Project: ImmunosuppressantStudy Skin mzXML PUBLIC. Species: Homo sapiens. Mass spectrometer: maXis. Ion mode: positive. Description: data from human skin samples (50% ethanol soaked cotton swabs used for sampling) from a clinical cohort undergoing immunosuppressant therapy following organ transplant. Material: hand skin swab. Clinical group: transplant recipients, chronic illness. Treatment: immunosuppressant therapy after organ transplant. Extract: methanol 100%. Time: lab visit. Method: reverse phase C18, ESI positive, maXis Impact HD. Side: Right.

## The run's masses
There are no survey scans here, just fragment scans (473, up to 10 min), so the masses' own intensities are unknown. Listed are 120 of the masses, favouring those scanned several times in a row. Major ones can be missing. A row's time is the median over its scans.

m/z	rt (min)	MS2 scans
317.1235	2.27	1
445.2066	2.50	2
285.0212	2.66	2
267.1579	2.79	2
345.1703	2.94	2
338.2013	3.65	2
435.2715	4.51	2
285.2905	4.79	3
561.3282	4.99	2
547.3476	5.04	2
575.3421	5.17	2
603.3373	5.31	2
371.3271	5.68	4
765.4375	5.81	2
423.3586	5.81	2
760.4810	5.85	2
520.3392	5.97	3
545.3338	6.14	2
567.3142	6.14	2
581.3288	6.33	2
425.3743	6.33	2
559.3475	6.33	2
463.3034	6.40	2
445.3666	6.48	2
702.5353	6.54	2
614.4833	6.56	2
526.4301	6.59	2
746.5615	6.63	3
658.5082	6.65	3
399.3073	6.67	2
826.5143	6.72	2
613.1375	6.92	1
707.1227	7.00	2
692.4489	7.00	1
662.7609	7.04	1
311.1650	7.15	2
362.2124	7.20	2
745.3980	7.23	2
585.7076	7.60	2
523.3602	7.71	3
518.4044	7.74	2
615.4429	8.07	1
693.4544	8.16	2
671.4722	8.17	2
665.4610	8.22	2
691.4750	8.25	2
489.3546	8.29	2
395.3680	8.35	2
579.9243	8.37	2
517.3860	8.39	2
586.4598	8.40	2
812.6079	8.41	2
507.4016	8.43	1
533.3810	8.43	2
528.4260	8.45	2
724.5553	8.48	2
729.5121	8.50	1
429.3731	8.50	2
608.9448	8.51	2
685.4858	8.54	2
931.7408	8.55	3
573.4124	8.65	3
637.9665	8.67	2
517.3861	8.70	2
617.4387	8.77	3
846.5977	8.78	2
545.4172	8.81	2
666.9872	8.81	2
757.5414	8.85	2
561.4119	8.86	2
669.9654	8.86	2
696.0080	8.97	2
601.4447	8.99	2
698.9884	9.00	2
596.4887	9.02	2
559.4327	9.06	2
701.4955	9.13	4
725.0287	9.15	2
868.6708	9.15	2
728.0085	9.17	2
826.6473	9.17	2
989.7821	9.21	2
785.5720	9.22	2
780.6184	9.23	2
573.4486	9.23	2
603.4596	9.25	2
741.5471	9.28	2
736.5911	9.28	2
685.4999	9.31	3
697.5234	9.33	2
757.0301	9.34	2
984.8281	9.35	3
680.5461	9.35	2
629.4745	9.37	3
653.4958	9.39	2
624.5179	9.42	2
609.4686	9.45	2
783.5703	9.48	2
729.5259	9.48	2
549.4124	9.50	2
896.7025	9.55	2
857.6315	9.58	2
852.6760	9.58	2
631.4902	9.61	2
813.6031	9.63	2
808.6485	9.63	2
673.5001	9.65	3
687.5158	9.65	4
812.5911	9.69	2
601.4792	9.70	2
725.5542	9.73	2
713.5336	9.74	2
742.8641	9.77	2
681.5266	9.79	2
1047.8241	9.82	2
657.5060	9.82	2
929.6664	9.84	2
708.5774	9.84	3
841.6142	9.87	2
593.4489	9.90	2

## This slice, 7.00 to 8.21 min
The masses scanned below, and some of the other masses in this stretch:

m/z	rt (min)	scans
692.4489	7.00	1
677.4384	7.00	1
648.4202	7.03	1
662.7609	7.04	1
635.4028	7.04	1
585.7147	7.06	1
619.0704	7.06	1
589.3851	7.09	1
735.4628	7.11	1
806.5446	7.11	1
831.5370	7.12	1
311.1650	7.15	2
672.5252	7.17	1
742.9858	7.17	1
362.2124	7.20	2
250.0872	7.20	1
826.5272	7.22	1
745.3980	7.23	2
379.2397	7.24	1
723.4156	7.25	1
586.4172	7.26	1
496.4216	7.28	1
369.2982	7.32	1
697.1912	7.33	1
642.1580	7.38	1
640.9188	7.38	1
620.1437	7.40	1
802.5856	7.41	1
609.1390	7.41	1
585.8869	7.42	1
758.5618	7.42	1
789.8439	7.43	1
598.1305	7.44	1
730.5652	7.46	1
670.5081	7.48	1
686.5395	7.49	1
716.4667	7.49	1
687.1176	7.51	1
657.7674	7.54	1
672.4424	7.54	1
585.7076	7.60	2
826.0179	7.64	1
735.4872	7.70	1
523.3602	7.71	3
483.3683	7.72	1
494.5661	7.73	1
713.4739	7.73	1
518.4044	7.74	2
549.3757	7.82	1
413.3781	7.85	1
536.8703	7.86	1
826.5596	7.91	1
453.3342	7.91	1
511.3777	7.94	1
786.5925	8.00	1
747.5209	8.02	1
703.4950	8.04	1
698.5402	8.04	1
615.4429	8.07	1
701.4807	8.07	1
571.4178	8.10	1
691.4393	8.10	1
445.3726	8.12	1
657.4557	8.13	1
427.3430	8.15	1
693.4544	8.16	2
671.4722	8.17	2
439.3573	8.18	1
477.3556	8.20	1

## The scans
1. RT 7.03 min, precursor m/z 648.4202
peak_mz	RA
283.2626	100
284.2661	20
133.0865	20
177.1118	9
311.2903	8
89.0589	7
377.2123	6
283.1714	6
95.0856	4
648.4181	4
Fragments with one fitting formula: 133.0865 C6H13O3+, 89.0589 C4H9O2+. No formula scored well. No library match.

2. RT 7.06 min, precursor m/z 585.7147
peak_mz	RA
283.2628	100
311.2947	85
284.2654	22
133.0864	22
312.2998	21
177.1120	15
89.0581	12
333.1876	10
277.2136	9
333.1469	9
Fragments with one fitting formula: 133.0864 C6H13O3+. No formula scored well. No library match.

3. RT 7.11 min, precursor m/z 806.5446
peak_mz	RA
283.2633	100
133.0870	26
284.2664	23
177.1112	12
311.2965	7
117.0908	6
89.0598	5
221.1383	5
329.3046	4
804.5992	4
Fragments with one fitting formula: 133.0870 C6H13O3+, 89.0598 C4H9O2+. No formula scored well. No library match.

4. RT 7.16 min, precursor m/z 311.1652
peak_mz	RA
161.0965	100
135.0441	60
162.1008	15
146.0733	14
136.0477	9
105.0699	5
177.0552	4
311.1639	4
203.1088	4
Putatively Avobenzone (C20H22O3, [M+H]+): COc1ccc(C(=O)CC(=O)c2ccc(C(C)(C)C)cc2)cc1. Compound class: Linear 1,3-diarylpropanoids.
Fragment ions:
- 105.0699 C8H9+
- 135.0441 C8H7O2+ methylenedioxybenzyl or methoxybenzoyl
- 146.0733 C10H10O+•
- 161.0965 C11H13O+ (*C(=O)c1ccc(C(C)(C)C)cc1)
- 177.0552 C10H9O3+ (*C(=O)CC(=O)c1ccc(OC)cc1)
- 311.1639 C20H23O3+ precursor

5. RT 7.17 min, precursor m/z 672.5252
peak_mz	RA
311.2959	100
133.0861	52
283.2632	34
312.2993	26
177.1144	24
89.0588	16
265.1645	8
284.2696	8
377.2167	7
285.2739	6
Ion formula probably C34H74NO11+. Likely class: Organooxygen compounds.
Fragment ions:
- 89.0588 C4H9O2+
- 133.0861 C6H13O3+
- 177.1144 C11H15NO+•
- 265.1645 C12H25O6+
- 283.2632 C18H35O2+
- 311.2959 C20H39O2+

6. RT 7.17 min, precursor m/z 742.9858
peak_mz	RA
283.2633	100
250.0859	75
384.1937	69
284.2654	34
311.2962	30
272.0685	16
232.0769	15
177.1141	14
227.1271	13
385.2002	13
No formula scored well. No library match.

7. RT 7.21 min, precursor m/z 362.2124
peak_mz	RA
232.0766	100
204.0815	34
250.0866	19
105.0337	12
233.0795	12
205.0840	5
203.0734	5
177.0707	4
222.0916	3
Level 2: Octocrylene | C24H27NO2 | [M+H]+ | CCCCC(CC)COC(=O)C(C#N)=C(c1ccccc1)c1ccccc1. Belongs to Benzenoids > Benzene and substituted derivatives.
Fragment ions:
- 105.0337 C7H5O+
- 177.0707 C14H9+
- 204.0815 C15H10N+ (*C(C#N)=C(c1ccccc1)c1ccccc1)
- 232.0766 C16H10NO+ (*C(=O)C(C#N)=C(c1ccccc1)c1ccccc1)
- 250.0866 C16H12NO2+ (*OC(=O)C(C#N)=C(c1ccccc1)c1ccccc1)

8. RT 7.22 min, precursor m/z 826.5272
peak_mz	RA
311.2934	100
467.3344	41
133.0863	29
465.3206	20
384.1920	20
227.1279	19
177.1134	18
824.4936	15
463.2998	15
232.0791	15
Fragments with one fitting formula: 133.0863 C6H13O3+. No formula scored well. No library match.

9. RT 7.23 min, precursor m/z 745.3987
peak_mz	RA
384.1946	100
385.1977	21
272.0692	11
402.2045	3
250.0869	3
Comes out with scan 7, and together they fit one molecule, C24H27NO2, as [M+H]+ there and [2M+Na]+ here. That would make the ion C48H54N2NaO4+.

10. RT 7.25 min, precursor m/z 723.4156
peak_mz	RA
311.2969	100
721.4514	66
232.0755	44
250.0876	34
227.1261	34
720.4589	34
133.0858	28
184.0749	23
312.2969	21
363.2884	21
Appears at about the same time as scan 7, and together they fit one molecule, C24H27NO2, as [M+H]+ there and [2M+H]+ here. The ion is then C48H55N2O4+.

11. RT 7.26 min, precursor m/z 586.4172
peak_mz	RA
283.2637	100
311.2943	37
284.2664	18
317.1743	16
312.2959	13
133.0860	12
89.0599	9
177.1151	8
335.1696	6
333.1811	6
Fragments with one fitting formula: 89.0599 C4H9O2+. No formula scored well. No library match.

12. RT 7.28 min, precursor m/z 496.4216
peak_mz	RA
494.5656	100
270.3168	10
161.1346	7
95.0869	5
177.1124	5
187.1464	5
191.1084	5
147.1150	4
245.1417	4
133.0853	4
Ion formula probably C26H58NO7+. This scan alone may not settle the call. Some main peaks are unassigned, so the spectrum may be mixed.

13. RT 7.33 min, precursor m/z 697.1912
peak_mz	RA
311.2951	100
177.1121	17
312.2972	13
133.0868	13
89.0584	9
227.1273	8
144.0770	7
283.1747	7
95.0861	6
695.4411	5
Fragments with one fitting formula: 133.0868 C6H13O3+, 95.0861 C7H11+. No formula scored well. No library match.

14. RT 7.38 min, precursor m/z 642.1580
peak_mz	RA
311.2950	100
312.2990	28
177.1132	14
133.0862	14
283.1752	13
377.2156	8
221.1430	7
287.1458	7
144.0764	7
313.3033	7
Fragments with one fitting formula: 144.0764 C5H10N3O2+, 133.0862 C6H13O3+. No formula scored well. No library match.

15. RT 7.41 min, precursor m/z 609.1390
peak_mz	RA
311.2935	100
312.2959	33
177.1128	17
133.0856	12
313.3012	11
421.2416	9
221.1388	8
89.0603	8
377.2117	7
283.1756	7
Fragments with one fitting formula: 89.0603 C4H9O2+. No formula scored well. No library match.

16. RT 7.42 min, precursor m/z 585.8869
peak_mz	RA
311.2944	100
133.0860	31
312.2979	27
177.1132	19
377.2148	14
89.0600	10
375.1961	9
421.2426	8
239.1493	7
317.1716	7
Fragments with one fitting formula: 89.0600 C4H9O2+. No formula scored well. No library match.

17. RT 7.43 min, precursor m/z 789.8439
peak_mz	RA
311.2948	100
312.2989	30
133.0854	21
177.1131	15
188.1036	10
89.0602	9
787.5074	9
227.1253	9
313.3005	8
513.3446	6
Fragments with one fitting formula: 89.0602 C4H9O2+. No formula scored well. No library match.

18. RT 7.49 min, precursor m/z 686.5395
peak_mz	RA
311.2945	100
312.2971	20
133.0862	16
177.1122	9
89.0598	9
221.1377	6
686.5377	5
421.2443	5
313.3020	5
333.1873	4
Tentatively CCCCCCCCCCCCCCCOCCOCCOCCOCCOCCOCCOCCOCCOCCOCCO or a related isomer (C35H72O11, [M+NH4]+).
Fragment ions:
- 89.0598 C4H9O2+
- 133.0862 C6H13O3+
- 177.1122 C8H17O4+
- 221.1377 C10H21O5+
- 311.2945 C20H39O2+
- 686.5377 C35H76NO11+ precursor

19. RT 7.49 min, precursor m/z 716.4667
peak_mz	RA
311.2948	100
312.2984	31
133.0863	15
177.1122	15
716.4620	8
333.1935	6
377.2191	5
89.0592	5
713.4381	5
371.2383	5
Fragments with one fitting formula: 133.0863 C6H13O3+, 89.0592 C4H9O2+. No formula scored well. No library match.

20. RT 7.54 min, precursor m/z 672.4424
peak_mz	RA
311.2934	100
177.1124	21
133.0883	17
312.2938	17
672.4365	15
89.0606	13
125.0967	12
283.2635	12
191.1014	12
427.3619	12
Fragments with one fitting formula: 125.0967 C8H13O+, 89.0606 C4H9O2+. No formula scored well. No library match.

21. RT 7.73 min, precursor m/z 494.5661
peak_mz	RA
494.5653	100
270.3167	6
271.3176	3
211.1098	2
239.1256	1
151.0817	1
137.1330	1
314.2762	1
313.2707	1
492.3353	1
Ion formula probably C34H72N+.

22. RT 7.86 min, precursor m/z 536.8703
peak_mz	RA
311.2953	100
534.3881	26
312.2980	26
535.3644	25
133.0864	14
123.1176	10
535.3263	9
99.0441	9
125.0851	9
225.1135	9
Fragments with one fitting formula: 133.0864 C6H13O3+, 123.1176 C9H15+. No formula scored well. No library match.

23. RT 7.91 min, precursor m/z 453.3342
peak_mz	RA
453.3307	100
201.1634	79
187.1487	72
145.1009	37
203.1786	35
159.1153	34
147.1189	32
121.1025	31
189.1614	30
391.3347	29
Fragments with one fitting formula: 145.1009 C11H13+. No formula scored well. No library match.

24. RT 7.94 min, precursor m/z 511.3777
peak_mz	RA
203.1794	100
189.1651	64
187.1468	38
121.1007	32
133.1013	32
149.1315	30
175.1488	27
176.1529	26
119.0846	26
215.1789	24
Composition C33H51O4+; not identified further.

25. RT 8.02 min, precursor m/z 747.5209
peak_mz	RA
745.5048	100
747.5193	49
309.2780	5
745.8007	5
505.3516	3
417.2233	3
Ion formula probably C38H76NaO12+. This scan alone may not settle the call.

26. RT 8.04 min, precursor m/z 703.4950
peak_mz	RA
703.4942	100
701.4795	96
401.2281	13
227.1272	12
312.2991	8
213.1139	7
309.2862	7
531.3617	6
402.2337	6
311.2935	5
Ion formula probably C36H72NaO11+. This scan alone may not settle the call.

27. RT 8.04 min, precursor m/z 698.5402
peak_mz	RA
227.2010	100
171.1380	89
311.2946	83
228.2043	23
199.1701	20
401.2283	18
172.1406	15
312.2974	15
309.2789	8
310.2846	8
Ion formula probably C36H76NO11+.
Fragment ions:
- 171.1380 C10H19O2+
- 199.1701 C12H23O2+
- 227.2010 C14H27O2+
- 309.2789 C20H37O2+
- 311.2946 C20H39O2+

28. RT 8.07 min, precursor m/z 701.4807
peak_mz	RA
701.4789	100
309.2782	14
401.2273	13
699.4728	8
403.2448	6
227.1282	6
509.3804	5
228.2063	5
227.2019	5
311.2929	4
Composition C36H70NaO11+; not identified further. Another ion of the same compound would help confirm this.

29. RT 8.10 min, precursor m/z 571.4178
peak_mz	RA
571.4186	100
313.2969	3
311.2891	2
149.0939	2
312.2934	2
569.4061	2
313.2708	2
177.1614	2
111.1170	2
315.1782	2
Ion formula probably C30H60NaO8+. Another ion of the same compound would help confirm this.

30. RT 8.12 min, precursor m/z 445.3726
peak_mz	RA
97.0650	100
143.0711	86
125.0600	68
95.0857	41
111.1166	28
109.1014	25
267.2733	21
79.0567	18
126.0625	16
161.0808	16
Fragments with one fitting formula: 143.0711 C7H11O3+, 111.1166 C8H15+, 109.1014 C8H13+, 95.0857 C7H11+. No formula scored well. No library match.

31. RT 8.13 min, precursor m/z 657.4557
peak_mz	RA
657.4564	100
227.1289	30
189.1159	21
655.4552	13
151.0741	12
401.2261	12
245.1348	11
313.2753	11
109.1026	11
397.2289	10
Ion formula probably C36H65O10+. This scan alone may not settle the call.

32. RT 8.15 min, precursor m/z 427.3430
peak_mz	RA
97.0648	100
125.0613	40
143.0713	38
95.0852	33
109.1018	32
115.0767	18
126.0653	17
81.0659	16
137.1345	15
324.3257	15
Ion formula probably C25H47O5+.
Fragment ions:
- 95.0852 C7H11+
- 97.0648 C6H9O+
- 109.1018 C8H13+
- 143.0713 C7H11O3+

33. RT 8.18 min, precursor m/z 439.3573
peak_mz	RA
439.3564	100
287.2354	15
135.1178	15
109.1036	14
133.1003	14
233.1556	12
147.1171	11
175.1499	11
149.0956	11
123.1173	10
Likely formula C30H46O2 ([M+H]+, ion C30H47O2+).

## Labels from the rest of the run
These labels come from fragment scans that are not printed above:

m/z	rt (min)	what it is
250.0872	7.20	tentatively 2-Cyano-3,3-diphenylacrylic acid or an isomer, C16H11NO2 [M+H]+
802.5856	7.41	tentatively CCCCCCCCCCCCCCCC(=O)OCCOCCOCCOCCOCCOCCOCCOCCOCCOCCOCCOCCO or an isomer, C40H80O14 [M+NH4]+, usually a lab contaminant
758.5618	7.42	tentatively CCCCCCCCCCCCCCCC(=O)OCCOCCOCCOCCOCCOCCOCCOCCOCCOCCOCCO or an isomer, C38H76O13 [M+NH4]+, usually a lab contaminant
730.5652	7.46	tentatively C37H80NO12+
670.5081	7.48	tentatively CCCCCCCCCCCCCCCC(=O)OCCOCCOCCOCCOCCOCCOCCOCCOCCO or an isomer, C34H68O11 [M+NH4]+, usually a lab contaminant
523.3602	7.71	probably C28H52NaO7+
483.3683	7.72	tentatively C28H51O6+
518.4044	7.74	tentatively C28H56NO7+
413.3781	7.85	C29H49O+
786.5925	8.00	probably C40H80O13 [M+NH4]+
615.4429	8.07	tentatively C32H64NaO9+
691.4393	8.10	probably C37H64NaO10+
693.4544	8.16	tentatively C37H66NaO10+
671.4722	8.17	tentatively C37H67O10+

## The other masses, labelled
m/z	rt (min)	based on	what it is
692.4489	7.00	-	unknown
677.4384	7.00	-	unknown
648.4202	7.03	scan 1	unknown
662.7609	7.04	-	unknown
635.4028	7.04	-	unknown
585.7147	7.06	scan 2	unknown
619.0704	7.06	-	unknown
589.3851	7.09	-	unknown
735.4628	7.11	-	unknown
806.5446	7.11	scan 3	unknown
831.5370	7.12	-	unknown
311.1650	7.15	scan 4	putatively Avobenzone, C20H22O3 [M+H]+
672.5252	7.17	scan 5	tentatively C34H74NO11+
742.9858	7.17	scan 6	unknown
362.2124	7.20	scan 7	putatively Octocrylene, C24H27NO2 [M+H]+, usually a lab contaminant
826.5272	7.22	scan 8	unknown
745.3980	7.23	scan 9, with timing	probably [2M+Na]+ of the molecule that gives 362.2124 (putatively Octocrylene), usually a lab contaminant
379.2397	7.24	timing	probably [M+NH4]+ of the molecule that gives 362.2124 (putatively Octocrylene), usually a lab contaminant
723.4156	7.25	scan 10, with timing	probably [2M+H]+ of the molecule that gives 362.2124 (putatively Octocrylene), usually a lab contaminant
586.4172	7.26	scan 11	unknown
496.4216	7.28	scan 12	tentatively C26H58NO7+ (the spectrum may be mixed)
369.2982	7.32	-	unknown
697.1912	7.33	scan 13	unknown
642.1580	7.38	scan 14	unknown
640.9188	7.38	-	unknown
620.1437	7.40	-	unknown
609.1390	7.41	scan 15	unknown
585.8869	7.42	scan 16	unknown
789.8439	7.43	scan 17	unknown
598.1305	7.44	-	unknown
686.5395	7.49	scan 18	tentatively CCCCCCCCCCCCCCCOCCOCCOCCOCCOCCOCCOCCOCCOCCOCCO or an isomer, C35H72O11 [M+NH4]+, usually a lab contaminant
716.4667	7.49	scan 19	unknown
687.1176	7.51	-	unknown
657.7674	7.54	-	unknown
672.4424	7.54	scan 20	unknown
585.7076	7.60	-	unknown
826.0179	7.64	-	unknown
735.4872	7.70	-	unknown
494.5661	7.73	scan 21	tentatively C34H72N+
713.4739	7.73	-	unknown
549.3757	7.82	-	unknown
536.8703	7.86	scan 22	unknown
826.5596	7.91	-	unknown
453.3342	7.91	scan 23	unknown
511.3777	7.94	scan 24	probably C33H51O4+
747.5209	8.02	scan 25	tentatively C38H76NaO12+
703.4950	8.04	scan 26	tentatively C36H72NaO11+
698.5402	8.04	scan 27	tentatively C36H76NO11+
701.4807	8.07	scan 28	probably C36H70NaO11+
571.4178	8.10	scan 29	tentatively C30H60NaO8+
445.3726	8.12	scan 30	unknown
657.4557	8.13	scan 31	tentatively C36H65O10+
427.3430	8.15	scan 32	tentatively C25H47O5+
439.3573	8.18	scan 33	probably C30H46O2 [M+H]+
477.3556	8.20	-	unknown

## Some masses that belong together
- At 7.20 min, 4 masses probably come from one molecule, putatively Octocrylene (C24H27NO2), usually a lab contaminant: 362.2124 [M+H]+, 379.2397 [M+NH4]+, 723.4156 [2M+H]+ and 745.3980 [2M+Na]+.